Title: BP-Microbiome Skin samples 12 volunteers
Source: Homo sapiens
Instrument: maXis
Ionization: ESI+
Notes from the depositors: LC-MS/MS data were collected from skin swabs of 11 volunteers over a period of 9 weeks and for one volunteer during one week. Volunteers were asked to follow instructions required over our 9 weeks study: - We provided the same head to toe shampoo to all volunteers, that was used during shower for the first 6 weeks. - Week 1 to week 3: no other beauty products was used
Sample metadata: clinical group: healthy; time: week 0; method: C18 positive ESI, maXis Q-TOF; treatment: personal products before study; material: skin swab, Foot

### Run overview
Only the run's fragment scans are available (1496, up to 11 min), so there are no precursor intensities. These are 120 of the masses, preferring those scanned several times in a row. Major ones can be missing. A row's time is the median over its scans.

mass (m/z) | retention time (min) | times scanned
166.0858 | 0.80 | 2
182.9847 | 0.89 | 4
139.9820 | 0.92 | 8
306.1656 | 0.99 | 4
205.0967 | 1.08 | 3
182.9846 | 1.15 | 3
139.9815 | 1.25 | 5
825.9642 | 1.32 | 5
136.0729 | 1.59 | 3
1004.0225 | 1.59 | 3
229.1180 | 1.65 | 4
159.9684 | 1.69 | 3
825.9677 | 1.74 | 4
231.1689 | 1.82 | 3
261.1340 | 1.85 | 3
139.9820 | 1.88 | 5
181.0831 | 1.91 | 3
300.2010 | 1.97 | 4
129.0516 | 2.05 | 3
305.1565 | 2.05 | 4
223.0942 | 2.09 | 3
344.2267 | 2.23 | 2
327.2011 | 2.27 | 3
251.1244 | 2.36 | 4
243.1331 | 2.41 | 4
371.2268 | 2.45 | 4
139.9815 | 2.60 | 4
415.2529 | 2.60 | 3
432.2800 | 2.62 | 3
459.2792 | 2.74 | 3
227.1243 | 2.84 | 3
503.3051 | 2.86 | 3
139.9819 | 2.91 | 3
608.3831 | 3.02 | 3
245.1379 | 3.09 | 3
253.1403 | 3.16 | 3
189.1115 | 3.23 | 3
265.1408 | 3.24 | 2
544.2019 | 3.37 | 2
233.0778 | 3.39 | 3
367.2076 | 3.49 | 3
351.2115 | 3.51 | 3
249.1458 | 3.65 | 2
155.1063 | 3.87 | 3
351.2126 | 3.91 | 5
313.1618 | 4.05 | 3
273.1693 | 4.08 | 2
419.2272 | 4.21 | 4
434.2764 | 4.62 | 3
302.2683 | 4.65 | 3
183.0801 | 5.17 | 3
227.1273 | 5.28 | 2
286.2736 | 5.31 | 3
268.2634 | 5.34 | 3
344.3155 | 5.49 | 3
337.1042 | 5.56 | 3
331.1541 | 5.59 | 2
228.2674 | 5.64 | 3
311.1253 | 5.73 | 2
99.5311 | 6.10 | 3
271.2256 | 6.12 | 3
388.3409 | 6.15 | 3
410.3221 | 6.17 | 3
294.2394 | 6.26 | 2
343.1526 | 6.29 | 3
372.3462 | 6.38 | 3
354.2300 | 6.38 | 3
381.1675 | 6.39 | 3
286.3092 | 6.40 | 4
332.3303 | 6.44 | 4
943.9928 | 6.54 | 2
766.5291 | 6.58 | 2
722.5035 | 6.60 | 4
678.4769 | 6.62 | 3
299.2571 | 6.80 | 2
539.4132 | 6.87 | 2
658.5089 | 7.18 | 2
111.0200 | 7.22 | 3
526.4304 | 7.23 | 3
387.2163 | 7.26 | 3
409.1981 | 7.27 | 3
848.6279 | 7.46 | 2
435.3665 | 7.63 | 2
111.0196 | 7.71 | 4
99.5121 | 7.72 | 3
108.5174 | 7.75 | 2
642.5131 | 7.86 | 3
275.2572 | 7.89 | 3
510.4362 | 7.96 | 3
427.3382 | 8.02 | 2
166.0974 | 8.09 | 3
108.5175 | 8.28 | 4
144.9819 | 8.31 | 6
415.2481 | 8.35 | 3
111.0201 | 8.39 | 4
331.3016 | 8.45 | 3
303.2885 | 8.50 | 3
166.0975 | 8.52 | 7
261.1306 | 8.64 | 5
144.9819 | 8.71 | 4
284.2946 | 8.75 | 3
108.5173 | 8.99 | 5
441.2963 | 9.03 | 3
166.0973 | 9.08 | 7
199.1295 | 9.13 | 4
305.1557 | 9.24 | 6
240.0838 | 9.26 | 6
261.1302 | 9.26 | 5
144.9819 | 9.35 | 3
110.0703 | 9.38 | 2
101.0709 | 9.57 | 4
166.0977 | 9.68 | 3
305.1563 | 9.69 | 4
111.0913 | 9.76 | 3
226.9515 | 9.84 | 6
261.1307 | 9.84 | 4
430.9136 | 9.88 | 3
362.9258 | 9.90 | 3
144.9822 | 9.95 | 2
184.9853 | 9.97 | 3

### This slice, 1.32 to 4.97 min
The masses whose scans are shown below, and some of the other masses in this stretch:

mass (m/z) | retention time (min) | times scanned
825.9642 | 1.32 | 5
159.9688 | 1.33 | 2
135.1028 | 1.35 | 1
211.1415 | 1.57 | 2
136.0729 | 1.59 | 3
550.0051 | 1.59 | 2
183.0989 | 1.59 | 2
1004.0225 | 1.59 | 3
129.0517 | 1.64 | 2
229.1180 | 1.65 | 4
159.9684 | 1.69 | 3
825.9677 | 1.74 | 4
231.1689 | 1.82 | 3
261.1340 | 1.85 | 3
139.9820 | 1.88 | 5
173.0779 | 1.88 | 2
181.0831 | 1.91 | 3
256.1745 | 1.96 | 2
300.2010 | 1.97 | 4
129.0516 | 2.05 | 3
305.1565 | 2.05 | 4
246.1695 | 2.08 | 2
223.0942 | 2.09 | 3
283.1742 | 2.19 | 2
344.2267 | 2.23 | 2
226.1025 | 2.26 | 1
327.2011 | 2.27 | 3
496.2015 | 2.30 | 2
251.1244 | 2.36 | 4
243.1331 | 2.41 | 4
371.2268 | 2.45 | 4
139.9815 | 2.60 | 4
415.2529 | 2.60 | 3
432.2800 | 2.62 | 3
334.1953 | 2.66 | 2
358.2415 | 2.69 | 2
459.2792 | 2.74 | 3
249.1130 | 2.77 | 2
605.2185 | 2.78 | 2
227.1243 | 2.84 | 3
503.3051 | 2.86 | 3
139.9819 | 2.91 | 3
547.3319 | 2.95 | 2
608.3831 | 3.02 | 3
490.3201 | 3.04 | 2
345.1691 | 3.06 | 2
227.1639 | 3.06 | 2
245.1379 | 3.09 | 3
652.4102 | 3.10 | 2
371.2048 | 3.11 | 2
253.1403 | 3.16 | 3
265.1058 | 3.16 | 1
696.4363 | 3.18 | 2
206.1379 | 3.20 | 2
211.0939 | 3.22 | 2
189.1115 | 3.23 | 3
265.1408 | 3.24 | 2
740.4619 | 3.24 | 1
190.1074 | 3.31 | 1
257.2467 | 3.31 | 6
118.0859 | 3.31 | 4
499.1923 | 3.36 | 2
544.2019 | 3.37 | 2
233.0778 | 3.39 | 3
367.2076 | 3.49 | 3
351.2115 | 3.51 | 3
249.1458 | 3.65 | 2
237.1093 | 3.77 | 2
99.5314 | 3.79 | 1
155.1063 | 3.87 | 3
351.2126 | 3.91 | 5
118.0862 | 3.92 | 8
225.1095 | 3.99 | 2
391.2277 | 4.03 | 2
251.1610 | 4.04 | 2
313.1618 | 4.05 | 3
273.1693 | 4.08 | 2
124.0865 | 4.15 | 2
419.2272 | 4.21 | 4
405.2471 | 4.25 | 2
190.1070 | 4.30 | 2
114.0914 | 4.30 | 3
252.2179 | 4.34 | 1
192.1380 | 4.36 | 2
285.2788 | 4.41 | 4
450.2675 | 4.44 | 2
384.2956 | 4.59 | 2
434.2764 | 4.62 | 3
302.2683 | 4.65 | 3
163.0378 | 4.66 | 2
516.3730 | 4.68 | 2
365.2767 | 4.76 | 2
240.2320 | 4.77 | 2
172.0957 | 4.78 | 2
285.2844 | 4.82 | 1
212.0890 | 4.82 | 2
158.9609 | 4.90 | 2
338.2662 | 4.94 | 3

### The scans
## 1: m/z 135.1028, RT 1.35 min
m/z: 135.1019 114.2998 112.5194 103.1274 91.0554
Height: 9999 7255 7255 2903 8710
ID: Tentative composition C6H15O3+. A better scan would help confirm this. Much of the strong signal is not assigned to this ion.

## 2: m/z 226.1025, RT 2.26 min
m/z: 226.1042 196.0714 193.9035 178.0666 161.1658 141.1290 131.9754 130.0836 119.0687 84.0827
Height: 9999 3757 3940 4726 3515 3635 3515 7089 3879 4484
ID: By mass alone: 119.0687 C5H11O3+. No formula scored well. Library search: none.

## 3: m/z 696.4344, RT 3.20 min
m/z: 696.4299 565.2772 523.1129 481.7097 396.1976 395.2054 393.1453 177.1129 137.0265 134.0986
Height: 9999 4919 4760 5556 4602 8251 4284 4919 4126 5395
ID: Tentative composition C30H66NO16+. A better scan would help confirm this. Much of the strong signal is not assigned to this ion.

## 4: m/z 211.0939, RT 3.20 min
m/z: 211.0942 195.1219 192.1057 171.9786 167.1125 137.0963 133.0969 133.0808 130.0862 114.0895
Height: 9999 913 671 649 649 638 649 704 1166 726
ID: Ion formula C9H16NaO4+; adduct and structure open. Another ion of the same compound would help confirm this.

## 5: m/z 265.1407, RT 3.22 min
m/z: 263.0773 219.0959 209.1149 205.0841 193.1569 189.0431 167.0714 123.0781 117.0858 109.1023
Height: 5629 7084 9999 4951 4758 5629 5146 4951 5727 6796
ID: By mass alone: 109.1023 C8H13+. No formula scored well. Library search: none.

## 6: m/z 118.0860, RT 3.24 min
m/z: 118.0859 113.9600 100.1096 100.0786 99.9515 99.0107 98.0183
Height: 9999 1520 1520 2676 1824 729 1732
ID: Tentative composition C5H12NO2+.

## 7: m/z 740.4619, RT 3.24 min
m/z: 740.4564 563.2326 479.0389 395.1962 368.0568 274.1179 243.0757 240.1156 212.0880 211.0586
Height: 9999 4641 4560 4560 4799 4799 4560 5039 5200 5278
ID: Tentative composition C32H70NO17+. A better scan would help confirm this.

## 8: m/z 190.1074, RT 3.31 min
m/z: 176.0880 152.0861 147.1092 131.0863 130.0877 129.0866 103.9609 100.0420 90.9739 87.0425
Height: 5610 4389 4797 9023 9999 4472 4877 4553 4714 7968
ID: Tentative composition C8H16NO4+. Much of the strong signal is not assigned to this ion.

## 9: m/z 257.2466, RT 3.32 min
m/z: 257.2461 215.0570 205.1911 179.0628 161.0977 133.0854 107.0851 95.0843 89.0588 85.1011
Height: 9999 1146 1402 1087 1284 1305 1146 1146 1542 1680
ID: Tentative composition C16H33O2+.

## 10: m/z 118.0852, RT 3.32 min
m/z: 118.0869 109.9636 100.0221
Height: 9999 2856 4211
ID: Tentative composition C5H12NO2+.

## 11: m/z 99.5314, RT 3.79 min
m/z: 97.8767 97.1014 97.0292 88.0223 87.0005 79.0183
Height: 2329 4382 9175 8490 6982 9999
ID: No formula scored well. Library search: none.

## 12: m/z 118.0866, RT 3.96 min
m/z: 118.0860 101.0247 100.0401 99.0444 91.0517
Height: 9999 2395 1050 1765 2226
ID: Ion formula C5H12NO2+; adduct and structure open. A better scan would help confirm this.

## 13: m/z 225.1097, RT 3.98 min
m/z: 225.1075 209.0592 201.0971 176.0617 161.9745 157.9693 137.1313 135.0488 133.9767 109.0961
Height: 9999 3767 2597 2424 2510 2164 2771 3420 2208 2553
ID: Tentative composition C10H18NaO4+. Another ion of the same compound would help confirm this. Much of the strong signal is not assigned to this ion.

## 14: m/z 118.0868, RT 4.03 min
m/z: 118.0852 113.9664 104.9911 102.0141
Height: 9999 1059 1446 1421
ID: Ion formula C5H12NO2+; adduct and structure open. A better scan would help confirm this.

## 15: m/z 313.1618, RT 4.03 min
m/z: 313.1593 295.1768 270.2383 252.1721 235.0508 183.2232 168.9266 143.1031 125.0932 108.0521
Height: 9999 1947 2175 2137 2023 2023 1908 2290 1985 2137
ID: Tentative composition C14H26NaO6+. Another ion of the same compound would help confirm this. Much of the strong signal is not assigned to this ion.

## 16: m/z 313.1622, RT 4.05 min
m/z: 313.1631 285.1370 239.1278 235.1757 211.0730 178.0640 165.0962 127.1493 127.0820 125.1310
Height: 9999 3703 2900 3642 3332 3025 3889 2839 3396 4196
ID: Tentative composition C14H26NaO6+. Another ion of the same compound would help confirm this. Much of the strong signal is not assigned to this ion.

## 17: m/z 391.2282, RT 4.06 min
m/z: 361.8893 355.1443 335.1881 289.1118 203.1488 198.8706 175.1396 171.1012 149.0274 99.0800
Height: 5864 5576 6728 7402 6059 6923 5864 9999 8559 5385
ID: Tentative composition C20H33F2O5+. A better scan would help confirm this. Much of the strong signal is not assigned to this ion.

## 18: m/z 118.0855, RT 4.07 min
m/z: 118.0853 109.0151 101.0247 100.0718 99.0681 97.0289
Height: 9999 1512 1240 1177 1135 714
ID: Ion formula C5H12NO2+; adduct and structure open. A better scan would help confirm this.

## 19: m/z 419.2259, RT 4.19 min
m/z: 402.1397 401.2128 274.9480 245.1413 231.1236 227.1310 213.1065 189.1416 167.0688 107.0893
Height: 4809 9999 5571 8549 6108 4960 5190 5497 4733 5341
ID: Tentative composition C20H35O9+. A better scan would help confirm this. Much of the strong signal is not assigned to this ion.

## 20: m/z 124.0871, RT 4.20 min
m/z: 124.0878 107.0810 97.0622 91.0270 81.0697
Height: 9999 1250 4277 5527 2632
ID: Likely formula C6H9N3 ([M+H]+, ion C6H10N3+).

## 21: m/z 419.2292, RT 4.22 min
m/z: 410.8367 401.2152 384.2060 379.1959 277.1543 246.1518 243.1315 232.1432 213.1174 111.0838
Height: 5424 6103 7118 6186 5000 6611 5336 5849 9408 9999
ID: Ion formula C20H35O9+; adduct and structure open. A better scan would help confirm this. Much of the strong signal is not assigned to this ion.

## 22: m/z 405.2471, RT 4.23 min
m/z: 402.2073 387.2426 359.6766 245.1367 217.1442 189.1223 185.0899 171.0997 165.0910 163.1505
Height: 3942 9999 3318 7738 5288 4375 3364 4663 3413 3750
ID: Tentative composition C21H35F2O5+. A better scan would help confirm this.

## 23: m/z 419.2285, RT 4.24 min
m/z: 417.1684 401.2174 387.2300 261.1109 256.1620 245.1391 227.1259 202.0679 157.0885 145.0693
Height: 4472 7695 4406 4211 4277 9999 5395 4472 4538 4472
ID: Ion formula C20H35O9+; adduct and structure open. A better scan would help confirm this. Much of the strong signal is not assigned to this ion.

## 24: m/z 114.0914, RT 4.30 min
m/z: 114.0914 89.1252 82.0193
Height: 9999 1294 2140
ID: Tentative composition C6H12NO+. A better scan would help confirm this.

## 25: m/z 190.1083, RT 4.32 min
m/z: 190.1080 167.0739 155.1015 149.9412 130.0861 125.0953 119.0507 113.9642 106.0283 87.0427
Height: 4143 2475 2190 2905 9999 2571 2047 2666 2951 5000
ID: Mass differences fit C2H4O2 to 130.0861. Tentative formulas, best first: C8H16NO4+, score 0.45. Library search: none.

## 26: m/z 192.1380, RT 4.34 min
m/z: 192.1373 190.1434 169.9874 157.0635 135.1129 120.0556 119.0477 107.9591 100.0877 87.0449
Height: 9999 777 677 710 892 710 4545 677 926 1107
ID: Ion formula C12H18NO+; adduct and structure open.

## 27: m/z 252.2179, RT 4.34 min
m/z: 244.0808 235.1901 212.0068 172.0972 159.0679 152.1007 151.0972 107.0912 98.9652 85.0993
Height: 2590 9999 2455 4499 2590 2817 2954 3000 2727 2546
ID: Mass differences fit NH3 to 235.1901. No formula scored well. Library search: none.

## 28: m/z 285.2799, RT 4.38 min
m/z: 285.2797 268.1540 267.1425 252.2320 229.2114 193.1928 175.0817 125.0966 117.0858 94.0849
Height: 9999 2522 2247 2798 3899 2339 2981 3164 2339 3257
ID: Tentative composition C18H37O2+. A better scan would help confirm this. Much of the strong signal is not assigned to this ion.

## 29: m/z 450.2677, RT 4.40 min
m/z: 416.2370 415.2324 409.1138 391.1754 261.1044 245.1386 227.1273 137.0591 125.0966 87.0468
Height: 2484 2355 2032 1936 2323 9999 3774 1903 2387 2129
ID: Ion formula C21H40NO9+; adduct and structure open. A better scan would help confirm this.

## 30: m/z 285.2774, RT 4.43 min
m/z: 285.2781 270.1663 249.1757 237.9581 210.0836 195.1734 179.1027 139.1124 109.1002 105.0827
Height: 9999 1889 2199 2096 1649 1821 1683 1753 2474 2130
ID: Tentative composition C18H37O2+. A better scan would help confirm this. Much of the strong signal is not assigned to this ion.

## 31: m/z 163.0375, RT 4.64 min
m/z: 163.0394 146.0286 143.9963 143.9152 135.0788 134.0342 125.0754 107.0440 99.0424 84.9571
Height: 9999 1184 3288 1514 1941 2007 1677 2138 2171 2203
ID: Tentative composition C9H7O3+. A better scan would help confirm this. Much of the strong signal is not assigned to this ion.

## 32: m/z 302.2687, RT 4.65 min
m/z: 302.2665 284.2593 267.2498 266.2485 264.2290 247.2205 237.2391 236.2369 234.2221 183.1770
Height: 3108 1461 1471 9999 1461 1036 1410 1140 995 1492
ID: Tentative composition C17H36NO3+.
Fragment ions:
302.2665 = C17H36NO3+ (precursor)
284.2593 = C17H34NO2+
266.2485 = C17H32NO+
236.2369 = C16H30N+
234.2221 = C16H28N+

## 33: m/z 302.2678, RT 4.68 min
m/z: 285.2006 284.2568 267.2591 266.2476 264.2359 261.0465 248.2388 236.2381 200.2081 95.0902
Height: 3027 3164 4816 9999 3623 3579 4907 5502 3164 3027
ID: Tentative composition C17H36NO3+. Much of the strong signal is not assigned to this ion.

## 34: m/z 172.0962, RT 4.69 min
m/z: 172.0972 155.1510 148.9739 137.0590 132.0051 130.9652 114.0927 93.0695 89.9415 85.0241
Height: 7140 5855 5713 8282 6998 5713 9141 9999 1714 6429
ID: Mass differences fit H2O + NH3 to 137.0590. By mass alone: 114.0927 C6H12NO+. Tentative formulas, best first: C8H14NO3+, score 0.45. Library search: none.

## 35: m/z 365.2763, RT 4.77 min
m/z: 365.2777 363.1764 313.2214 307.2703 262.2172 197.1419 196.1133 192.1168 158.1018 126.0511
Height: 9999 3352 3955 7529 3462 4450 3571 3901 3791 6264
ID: Tentative composition C19H38N2NaO3+. A better scan would help confirm this.

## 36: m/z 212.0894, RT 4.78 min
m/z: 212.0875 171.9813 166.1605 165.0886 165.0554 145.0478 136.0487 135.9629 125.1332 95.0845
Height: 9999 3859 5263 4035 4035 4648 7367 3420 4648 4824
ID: Tentative composition C8H15NNaO4+. Another ion of the same compound would help confirm this.

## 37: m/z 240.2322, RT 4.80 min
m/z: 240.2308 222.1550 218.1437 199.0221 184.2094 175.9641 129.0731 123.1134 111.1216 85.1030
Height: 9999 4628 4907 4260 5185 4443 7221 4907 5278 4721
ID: Tentative composition C15H30NO+. May be an in-source fragment. Much of the strong signal is not assigned to this ion.

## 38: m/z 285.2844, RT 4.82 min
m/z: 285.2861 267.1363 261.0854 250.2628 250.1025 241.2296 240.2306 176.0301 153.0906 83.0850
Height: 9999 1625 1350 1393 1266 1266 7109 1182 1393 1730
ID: By mass alone: 83.0850 C6H11+. No formula scored well. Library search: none.

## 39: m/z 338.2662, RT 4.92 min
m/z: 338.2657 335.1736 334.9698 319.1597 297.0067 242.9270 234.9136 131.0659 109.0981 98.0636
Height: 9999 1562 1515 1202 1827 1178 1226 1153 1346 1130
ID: Tentative composition C18H37NNaO3+. Another ion of the same compound would help confirm this.

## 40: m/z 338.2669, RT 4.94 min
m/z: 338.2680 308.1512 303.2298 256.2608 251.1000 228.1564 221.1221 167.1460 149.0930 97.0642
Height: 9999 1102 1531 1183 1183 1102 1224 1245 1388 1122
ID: Tentative composition C18H37NNaO3+. Another ion of the same compound would help confirm this.

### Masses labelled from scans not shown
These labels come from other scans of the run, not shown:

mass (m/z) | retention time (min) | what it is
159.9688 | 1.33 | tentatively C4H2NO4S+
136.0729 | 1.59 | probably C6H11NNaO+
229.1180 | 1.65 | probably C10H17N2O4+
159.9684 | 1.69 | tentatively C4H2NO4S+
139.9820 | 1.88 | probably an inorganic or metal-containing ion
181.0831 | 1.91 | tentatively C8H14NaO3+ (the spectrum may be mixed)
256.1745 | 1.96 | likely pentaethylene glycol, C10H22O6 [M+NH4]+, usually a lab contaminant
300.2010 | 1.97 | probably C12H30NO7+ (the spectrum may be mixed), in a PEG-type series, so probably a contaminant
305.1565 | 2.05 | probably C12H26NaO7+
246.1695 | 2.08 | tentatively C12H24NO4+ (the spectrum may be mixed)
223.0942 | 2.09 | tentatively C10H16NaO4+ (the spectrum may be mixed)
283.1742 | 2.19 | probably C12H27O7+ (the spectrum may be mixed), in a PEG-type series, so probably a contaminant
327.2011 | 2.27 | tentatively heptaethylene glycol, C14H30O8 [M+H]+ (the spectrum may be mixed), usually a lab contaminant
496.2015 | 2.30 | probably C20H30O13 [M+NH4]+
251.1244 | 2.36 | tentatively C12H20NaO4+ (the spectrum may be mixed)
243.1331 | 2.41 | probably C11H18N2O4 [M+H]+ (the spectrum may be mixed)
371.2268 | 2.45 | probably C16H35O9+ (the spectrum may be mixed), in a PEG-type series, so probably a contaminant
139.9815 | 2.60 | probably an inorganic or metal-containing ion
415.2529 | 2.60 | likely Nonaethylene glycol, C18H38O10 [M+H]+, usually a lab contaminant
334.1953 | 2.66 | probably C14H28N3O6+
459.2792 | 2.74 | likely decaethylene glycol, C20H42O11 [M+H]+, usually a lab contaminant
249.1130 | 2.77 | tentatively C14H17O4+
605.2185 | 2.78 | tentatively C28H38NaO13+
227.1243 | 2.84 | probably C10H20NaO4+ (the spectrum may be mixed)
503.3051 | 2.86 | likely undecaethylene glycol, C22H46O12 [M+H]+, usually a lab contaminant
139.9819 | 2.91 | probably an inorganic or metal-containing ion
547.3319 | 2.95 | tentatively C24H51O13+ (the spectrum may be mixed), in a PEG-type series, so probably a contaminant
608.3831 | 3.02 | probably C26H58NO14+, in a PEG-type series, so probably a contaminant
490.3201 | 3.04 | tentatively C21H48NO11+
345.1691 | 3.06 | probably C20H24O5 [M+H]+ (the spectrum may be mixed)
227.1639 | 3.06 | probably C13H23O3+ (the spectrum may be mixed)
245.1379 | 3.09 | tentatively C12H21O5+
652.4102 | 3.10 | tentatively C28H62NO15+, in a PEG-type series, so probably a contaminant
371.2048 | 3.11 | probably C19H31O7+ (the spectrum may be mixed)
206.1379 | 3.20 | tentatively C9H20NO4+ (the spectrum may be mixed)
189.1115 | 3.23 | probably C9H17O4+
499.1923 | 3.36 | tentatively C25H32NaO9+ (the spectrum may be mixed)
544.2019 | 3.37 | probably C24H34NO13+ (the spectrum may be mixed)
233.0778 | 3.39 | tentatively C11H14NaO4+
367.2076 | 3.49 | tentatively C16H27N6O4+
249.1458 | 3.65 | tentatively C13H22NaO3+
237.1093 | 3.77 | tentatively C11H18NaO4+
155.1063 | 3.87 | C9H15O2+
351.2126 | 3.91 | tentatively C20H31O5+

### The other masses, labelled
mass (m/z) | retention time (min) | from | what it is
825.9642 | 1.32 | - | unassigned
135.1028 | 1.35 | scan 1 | tentatively C6H15O3+ (the spectrum may be mixed)
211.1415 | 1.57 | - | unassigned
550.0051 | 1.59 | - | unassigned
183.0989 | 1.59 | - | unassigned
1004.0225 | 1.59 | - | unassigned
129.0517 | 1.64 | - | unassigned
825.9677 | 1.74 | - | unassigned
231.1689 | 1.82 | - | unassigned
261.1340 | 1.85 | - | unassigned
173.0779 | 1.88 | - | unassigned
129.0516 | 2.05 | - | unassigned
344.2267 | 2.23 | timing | probably [M+NH4]+ of the molecule that gives 327.2011 (tentatively heptaethylene glycol), usually a lab contaminant
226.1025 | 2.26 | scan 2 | unassigned
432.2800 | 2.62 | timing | probably [M+NH4]+ of the molecule that gives 415.2529 (likely Nonaethylene glycol), usually a lab contaminant
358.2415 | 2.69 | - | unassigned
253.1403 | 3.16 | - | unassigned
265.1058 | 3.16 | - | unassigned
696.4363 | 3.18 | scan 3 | tentatively C30H66NO16+ (the spectrum may be mixed), in a PEG-type series, so probably a contaminant
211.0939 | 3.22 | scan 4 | probably C9H16NaO4+
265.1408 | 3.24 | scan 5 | unassigned
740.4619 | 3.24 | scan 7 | tentatively C32H70NO17+, in a PEG-type series, so probably a contaminant
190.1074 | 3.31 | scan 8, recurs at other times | tentatively C8H16NO4+ (the spectrum may be mixed) (perhaps background, or a peak's tail)
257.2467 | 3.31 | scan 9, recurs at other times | tentatively C16H33O2+ (perhaps background, or a peak's tail)
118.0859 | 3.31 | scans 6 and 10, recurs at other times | tentatively C5H12NO2+ (perhaps background, or a peak's tail)
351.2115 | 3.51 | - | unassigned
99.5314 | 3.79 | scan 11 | unassigned
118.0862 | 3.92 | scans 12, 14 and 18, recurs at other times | probably C5H12NO2+ (perhaps background, or a peak's tail)
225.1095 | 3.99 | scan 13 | tentatively C10H18NaO4+ (the spectrum may be mixed)
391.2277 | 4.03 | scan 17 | tentatively C20H33F2O5+ (the spectrum may be mixed)
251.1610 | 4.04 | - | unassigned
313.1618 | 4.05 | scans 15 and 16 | tentatively C14H26NaO6+ (the spectrum may be mixed)
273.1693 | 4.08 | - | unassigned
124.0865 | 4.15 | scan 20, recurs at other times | probably C6H9N3 [M+H]+ (perhaps background, or a peak's tail)
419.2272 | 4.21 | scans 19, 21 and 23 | tentatively C20H35O9+ (the spectrum may be mixed)
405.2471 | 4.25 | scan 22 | tentatively C21H35F2O5+
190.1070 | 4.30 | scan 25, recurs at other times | unassigned (perhaps background, or a peak's tail)
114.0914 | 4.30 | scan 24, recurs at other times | tentatively C6H12NO+ (perhaps background, or a peak's tail)
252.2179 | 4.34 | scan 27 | unassigned
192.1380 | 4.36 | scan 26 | probably C12H18NO+
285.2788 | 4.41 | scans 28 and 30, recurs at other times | tentatively C18H37O2+ (the spectrum may be mixed) (perhaps background, or a peak's tail)
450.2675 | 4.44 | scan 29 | probably C21H40NO9+
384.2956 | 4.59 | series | probably an ethoxylated polymer, one of a series with steps of C2H4O
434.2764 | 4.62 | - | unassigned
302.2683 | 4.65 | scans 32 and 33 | tentatively C17H36NO3+
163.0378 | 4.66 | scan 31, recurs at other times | tentatively C9H7O3+ (the spectrum may be mixed) (perhaps background, or a peak's tail)
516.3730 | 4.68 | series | probably an ethoxylated polymer, one of a series with steps of C2H4O
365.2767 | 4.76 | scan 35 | tentatively C19H38N2NaO3+
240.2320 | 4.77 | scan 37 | tentatively C15H30NO+ (the spectrum may be mixed)
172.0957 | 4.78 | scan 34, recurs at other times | unassigned (perhaps background, or a peak's tail)
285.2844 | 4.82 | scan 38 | unassigned
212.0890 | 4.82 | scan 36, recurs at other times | tentatively C8H15NNaO4+ (perhaps background, or a peak's tail)
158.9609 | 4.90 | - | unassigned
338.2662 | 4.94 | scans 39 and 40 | tentatively C18H37NNaO3+

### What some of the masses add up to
- At 2.27 min, 2 masses probably come from one molecule, tentatively heptaethylene glycol (C14H30O8), usually a lab contaminant: 327.2011 [M+H]+ and 344.2267 [M+NH4]+.
- At 2.60 min, 2 masses probably come from one molecule, likely Nonaethylene glycol (C18H38O10), usually a lab contaminant: 415.2529 [M+H]+ and 432.2800 [M+NH4]+.